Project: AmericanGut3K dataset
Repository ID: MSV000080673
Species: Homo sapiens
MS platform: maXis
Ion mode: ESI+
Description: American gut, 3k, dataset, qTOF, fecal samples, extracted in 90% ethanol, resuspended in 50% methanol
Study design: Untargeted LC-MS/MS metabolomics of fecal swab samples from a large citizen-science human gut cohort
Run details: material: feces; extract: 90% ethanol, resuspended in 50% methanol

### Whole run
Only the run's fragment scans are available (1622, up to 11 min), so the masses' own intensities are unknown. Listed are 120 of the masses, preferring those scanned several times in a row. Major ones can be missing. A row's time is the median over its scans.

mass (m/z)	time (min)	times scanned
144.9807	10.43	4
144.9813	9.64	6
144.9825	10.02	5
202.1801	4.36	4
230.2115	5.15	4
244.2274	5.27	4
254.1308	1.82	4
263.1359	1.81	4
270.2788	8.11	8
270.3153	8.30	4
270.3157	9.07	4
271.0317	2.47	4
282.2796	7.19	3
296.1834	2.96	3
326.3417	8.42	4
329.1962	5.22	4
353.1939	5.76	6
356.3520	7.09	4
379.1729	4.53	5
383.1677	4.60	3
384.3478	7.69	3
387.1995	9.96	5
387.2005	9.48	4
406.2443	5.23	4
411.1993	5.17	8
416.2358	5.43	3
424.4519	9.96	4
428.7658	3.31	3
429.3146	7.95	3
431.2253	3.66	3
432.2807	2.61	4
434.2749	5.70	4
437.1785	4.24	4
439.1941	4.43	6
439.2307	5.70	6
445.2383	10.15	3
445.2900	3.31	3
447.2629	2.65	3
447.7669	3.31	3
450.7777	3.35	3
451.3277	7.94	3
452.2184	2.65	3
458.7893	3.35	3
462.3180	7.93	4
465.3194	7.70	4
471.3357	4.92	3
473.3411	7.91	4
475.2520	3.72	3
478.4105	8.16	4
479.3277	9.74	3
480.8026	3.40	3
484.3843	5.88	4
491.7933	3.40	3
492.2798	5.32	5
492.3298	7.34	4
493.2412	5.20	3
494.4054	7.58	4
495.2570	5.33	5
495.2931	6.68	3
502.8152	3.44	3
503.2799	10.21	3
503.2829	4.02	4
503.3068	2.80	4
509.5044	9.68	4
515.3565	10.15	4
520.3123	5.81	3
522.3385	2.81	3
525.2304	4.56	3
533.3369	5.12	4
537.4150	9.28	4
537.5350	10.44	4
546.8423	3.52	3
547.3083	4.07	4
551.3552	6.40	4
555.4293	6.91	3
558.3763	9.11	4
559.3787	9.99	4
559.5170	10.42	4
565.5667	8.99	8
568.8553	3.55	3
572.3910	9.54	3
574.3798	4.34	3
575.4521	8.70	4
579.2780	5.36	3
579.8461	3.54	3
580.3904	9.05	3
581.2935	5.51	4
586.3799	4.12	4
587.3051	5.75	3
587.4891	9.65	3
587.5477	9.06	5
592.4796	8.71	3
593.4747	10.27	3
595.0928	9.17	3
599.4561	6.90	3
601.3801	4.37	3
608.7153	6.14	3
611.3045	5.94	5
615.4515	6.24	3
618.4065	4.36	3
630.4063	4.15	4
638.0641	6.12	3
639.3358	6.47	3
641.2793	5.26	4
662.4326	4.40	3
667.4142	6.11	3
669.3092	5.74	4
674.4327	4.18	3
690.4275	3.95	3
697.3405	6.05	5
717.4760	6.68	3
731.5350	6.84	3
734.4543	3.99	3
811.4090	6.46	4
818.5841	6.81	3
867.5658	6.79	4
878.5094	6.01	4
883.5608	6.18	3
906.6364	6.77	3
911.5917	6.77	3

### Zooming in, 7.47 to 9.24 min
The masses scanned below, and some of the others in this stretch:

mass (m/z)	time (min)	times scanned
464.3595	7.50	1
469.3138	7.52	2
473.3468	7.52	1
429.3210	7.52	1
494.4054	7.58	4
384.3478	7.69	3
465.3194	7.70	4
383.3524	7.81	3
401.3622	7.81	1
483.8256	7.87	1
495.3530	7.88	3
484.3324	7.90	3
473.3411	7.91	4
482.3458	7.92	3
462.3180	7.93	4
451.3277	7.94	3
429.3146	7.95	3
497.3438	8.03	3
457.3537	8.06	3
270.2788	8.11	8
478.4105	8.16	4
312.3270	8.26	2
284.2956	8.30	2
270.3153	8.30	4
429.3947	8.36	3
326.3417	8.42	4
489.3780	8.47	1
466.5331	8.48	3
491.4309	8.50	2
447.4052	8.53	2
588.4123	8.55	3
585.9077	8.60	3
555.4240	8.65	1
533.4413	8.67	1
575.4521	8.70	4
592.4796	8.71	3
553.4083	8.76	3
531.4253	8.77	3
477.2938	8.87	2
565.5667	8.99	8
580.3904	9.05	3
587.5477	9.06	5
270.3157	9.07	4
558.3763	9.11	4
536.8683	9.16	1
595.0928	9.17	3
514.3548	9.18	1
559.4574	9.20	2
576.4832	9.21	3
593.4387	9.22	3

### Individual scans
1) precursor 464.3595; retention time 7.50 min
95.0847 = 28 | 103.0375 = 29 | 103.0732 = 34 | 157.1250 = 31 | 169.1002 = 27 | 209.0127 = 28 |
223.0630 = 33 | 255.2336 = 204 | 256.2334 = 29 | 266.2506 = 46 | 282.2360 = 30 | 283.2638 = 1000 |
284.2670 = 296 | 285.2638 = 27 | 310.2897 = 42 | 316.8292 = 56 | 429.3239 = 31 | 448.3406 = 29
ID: Tentative composition C24H50NO7+. This scan alone may not settle the call. Confidence 0.69.
Assigned peaks:
283.2638 C18H35O2+ (loss of C6H15NO5)

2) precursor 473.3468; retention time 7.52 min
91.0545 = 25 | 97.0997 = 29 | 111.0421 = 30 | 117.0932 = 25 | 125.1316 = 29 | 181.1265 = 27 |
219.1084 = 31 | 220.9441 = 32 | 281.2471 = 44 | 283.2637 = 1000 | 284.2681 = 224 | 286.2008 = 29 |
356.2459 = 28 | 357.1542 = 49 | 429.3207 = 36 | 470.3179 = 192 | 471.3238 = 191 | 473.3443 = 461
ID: Tentative composition C26H49O7+. This scan alone may not settle the call. Confidence 0.77.
Possible structures for C26H48O7 [M+H]+ (probability):
6-[2-(2-hexadecanoyloxyethoxy)ethoxy]-6-oxohexanoic acid, CCCCCCCCCCCCCCCC(=O)OCCOCCOC(=O)CCCCC(=O)O (in silico) (0.06)
bkos#36, CC1OC(OCCCCCCCCCCCCCCCCCC(=O)CC(=O)O)C(O)CC1O (0.04)
none of these (0.90)
Assigned peaks:
281.2471 C18H33O2+ (loss of C8H16O5)
283.2637 C18H35O2+ (loss of C8H14O5)
473.3443 C26H49O7+ (precursor)

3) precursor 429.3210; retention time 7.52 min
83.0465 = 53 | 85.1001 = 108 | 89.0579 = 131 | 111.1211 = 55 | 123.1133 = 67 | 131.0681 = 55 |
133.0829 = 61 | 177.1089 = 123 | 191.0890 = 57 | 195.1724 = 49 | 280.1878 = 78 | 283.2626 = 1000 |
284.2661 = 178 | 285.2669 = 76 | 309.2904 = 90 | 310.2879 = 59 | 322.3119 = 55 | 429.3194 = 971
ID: Tentative composition C24H45O6+. Confidence 0.57.
Assigned peaks:
85.1001 C6H13+
283.2626 C18H35O2+ (loss of C6H10O4)
429.3194 C24H45O6+ (precursor)

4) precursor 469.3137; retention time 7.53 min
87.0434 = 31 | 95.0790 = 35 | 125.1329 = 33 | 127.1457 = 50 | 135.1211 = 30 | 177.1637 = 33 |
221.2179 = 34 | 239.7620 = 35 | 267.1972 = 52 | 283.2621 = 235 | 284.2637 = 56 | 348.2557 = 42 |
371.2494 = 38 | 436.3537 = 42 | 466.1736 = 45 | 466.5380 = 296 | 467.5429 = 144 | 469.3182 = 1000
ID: Tentative composition C26H45O7+. This scan alone may not settle the call.

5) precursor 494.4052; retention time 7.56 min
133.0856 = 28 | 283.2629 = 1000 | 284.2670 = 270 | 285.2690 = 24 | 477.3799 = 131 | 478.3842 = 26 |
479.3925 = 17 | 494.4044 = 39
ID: Ion formula C26H56NO7+; adduct and structure open. Much of the strong signal is not assigned to this ion.

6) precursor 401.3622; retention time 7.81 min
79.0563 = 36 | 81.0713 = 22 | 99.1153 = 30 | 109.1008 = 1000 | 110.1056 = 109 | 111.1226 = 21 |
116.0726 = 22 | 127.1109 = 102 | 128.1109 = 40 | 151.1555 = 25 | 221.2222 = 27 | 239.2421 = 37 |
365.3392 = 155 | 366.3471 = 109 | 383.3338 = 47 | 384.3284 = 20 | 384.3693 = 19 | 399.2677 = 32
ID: Ion formula C24H49O4+; adduct and structure open. This ion alone may not settle the call. Confidence 0.92.
Assigned peaks:
109.1008 C8H13+
127.1109 C8H15O+
365.3392 C24H45O2+ (loss of 2 H2O)

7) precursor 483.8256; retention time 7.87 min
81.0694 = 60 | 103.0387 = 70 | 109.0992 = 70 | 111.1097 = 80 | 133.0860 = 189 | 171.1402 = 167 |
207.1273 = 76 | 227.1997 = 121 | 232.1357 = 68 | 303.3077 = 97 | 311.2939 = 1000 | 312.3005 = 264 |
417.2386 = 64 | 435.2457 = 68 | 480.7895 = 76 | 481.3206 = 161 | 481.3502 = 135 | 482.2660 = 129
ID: Low-mass fragments fit 103.0387 C4H7O3+, 81.0694 C6H9+.

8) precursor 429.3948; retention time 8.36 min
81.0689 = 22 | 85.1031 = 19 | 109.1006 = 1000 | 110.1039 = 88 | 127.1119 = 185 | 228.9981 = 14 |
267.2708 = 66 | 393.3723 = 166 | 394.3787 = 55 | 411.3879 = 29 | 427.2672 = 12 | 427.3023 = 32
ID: C26H53O4+; most likely C26H52O4 as [M+H]+. No structure assigned. Confidence 0.99.
Assigned peaks:
109.1006 C8H13+
127.1119 C8H15O+
393.3723 C26H49O2+ (loss of 2 H2O)

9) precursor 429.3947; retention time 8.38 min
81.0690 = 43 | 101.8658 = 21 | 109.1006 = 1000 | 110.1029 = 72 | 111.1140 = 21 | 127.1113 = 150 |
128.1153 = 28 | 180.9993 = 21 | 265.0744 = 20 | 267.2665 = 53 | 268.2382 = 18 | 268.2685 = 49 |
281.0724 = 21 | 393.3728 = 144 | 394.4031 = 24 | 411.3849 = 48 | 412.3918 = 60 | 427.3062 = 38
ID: C26H53O4+; most likely C26H52O4 as [M+H]+. No structure assigned. Confidence 0.97.
Assigned peaks:
81.0690 C6H9+
109.1006 C8H13+
127.1113 C8H15O+
267.2665 C18H35O+ (loss of C8H18O3)
393.3728 C26H49O2+ (loss of 2 H2O)
411.3849 C26H51O3+ (loss of H2O)

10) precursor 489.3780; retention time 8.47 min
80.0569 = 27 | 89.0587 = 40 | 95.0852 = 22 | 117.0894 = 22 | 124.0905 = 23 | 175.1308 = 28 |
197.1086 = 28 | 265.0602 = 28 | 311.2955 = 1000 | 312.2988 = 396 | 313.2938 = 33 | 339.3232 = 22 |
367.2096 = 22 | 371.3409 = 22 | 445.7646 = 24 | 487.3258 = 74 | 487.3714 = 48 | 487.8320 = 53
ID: C27H53O7+; most likely C27H52O7 as [M+H]+. No structure assigned. Confidence 0.93.
Possible structures for C27H52O7 [M+H]+ (probability):
CCCCCCCCCCCCCCCCCC(=O)OCCOCCOCCOCCC(=O)O (0.23)
CCCCCCCCCCCCCCCCCC(=O)OCCOCCOCCOCC(=O)OC (0.04)
none of these (0.73)
Assigned peaks:
311.2955 C20H39O2+ (loss of C7H14O5)

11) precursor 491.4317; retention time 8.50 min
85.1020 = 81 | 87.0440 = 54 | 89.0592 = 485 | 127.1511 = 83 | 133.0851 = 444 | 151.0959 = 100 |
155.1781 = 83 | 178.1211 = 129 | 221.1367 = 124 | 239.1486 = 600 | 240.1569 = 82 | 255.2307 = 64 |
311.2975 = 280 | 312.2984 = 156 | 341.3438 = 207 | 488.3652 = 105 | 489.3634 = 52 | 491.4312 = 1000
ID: C28H59O6+; most likely C28H58O6 as [M+H]+. No structure assigned. Confidence 0.91. Likely class: Organooxygen compounds.
Possible structures for C28H58O6 [M+H]+ (probability):
2-[2-[2-[2-(2-octadecoxyethoxy)ethoxy]ethoxy]ethoxy]ethanol, CCCCCCCCCCCCCCCCCCOCCOCCOCCOCCOCCO (0.46)
none of these (0.54)
Assigned peaks:
85.1020 C6H13+
87.0440 C4H7O2+
151.0959 C6H15O4+
155.1781 C11H23+
239.1486 C10H23O6+
255.2307 C16H31O2+
491.4312 C28H59O6+ (precursor)

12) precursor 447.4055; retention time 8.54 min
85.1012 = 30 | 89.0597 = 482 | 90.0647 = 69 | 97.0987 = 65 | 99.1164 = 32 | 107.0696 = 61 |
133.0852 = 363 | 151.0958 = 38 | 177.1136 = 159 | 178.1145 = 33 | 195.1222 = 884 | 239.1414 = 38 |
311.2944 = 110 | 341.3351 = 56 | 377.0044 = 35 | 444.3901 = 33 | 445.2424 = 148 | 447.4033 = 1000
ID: C26H55O5+; most likely C26H54O5 as [M+H]+. No structure assigned. Confidence 0.92.
Possible structures for C26H54O5 [M+H]+ (probability):
2-[2-[2-(2-octadecoxyethoxy)ethoxy]ethoxy]ethanol, CCCCCCCCCCCCCCCCCCOCCOCCOCCOCCO (0.49)
none of these (0.51)
Assigned peaks:
107.0696 C4H11O3+
151.0958 C6H15O4+
195.1222 C8H19O5+
447.4033 C26H55O5+ (precursor)

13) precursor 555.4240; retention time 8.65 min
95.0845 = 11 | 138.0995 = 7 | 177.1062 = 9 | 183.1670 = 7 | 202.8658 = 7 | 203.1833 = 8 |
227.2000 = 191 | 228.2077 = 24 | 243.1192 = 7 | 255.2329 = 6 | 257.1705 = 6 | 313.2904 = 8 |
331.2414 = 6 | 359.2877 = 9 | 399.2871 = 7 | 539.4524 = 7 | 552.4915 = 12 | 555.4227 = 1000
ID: C30H60NaO7+; most likely C30H60O7 as [M+Na]+. No structure assigned. This ion alone may not settle the call. Confidence 0.92.
Assigned peaks:
95.0845 C7H11+
227.2000 C14H27O2+
555.4227 C30H60NaO7+ (precursor)

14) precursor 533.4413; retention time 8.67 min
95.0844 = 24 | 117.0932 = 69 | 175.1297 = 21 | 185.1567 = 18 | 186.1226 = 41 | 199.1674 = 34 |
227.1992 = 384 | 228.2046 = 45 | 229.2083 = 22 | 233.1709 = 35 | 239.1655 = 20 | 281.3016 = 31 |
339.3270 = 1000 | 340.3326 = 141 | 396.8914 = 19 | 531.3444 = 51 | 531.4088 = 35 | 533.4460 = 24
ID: Appears at about the same time as scan 13, and together they fit one molecule, C30H60O7, as [M+Na]+ there and [M+H]+ here. The ion is then C30H61O7+.
Possible structures for C30H60O7 [M+H]+ (probability):
CCCCCCCCCCCCCCCCCCCC(=O)OCCOCCOCCOCCOCCO (in silico) (0.15)
none of these (0.85)
Assigned peaks:
227.1992 C14H27O2+
339.3270 C22H43O2+ (loss of C8H18O5)
533.4460 C30H61O7+ (precursor)

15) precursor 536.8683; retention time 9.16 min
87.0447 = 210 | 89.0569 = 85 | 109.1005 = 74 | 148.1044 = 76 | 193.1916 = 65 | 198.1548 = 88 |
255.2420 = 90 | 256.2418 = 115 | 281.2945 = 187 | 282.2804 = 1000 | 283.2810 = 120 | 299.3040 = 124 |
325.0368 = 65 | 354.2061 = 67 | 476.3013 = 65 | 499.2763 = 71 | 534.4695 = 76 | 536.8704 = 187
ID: Low-mass fragments fit 109.1005 C8H13+, 87.0447 C4H7O2+.

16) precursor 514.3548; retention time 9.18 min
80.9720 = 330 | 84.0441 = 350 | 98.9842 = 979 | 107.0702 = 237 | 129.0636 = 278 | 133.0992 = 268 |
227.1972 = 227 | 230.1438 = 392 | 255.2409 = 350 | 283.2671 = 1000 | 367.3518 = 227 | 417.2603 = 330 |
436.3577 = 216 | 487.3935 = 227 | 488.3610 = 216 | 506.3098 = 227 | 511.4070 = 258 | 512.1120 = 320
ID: Low-mass fragments fit 107.0702 C4H11O3+, 84.0441 C4H6NO+.

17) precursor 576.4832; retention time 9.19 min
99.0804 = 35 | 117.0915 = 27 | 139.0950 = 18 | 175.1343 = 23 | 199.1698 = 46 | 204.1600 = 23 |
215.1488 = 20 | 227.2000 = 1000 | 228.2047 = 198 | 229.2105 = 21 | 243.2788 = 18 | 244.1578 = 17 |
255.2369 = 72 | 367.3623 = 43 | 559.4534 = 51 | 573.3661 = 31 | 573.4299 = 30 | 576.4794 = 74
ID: Ion formula C32H66NO7+; adduct and structure open. This ion alone may not settle the call. Confidence 0.93.
Assigned peaks:
199.1698 C12H23O2+
227.2000 C14H27O2+
559.4534 C32H63O7+ (loss of NH3)
576.4794 C32H66NO7+ (precursor)

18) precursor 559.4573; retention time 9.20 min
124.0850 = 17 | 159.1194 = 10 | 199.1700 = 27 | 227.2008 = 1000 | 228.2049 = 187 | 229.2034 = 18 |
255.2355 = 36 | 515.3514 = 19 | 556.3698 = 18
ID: Tentatively CCCCCCCCCCCC(=O)OCCOCCOCCOCCOC(=O)CCCCCCCCCCC or a related isomer (C32H62O7, [M+H]+). Confidence 0.68.
Assigned peaks:
227.2008 C14H27O2+

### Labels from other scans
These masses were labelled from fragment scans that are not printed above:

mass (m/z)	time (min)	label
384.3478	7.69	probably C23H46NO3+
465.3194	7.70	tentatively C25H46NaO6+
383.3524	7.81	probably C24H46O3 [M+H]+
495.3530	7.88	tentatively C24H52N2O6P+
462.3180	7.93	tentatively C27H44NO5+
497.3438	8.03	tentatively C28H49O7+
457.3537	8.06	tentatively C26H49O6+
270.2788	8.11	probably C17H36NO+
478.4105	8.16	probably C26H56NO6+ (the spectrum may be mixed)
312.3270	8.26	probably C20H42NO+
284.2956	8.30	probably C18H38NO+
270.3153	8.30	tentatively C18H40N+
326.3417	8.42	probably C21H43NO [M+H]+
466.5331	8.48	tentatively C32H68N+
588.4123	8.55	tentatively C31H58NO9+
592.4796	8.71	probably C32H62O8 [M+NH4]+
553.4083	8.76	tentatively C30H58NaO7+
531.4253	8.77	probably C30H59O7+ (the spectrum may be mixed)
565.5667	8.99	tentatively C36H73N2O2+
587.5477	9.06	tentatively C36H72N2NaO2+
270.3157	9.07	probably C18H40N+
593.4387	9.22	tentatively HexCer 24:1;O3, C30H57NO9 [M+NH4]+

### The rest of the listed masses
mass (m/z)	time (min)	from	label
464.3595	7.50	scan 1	tentatively C24H50NO7+
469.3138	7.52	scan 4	tentatively C26H45O7+
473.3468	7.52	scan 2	tentatively C26H49O7+
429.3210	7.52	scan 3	tentatively C24H45O6+
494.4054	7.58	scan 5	probably C26H56NO7+ (the spectrum may be mixed)
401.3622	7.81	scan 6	probably C24H49O4+
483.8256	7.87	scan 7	not assigned
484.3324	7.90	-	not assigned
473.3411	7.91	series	probably an ethoxylated polymer, in a series 44.026 Da apart in neutral mass
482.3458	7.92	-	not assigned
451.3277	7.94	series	probably an ethoxylated polymer, in a series 44.026 Da apart in neutral mass
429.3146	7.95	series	probably an ethoxylated polymer, in a series 44.026 Da apart in neutral mass
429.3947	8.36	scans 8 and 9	probably C26H52O4 [M+H]+
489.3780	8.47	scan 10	probably C27H52O7 [M+H]+
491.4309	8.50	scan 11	probably C28H58O6 [M+H]+
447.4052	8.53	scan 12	probably C26H54O5 [M+H]+
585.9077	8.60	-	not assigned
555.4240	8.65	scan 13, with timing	probably [M+Na]+ of the molecule that gives 533.4413 (C30H60O7)
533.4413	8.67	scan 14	probably C30H60O7 [M+H]+
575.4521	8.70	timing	probably [M+H]+ of the molecule that gives 592.4796 (C32H62O8)
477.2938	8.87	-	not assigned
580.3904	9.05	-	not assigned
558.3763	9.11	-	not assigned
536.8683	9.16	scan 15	not assigned
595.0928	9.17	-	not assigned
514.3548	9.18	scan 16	not assigned
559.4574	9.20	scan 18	tentatively CCCCCCCCCCCC(=O)OCCOCCOCCOCCOC(=O)CCCCCCCCCCC or an isomer, C32H62O7 [M+H]+, usually a lab contaminant
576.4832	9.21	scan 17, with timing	probably [M+NH4]+ of the molecule that gives 559.4574 (C32H62O7), usually a lab contaminant

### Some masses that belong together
- At 8.67 min, 2 masses probably come from one molecule, C30H60O7: 533.4413 [M+H]+ and 555.4240 [M+Na]+.
- At 8.71 min, 2 masses probably come from one molecule, C32H62O8: 592.4796 [M+NH4]+ and 575.4521 [M+H]+.
- At 9.20 min, 2 masses probably come from one molecule, tentatively CCCCCCCCCCCC(=O)OCCOCCOCCOCCOC(=O)CCCCCCCCCCC or an isomer (C32H62O7), usually a lab contaminant: 559.4574 [M+H]+ and 576.4832 [M+NH4]+.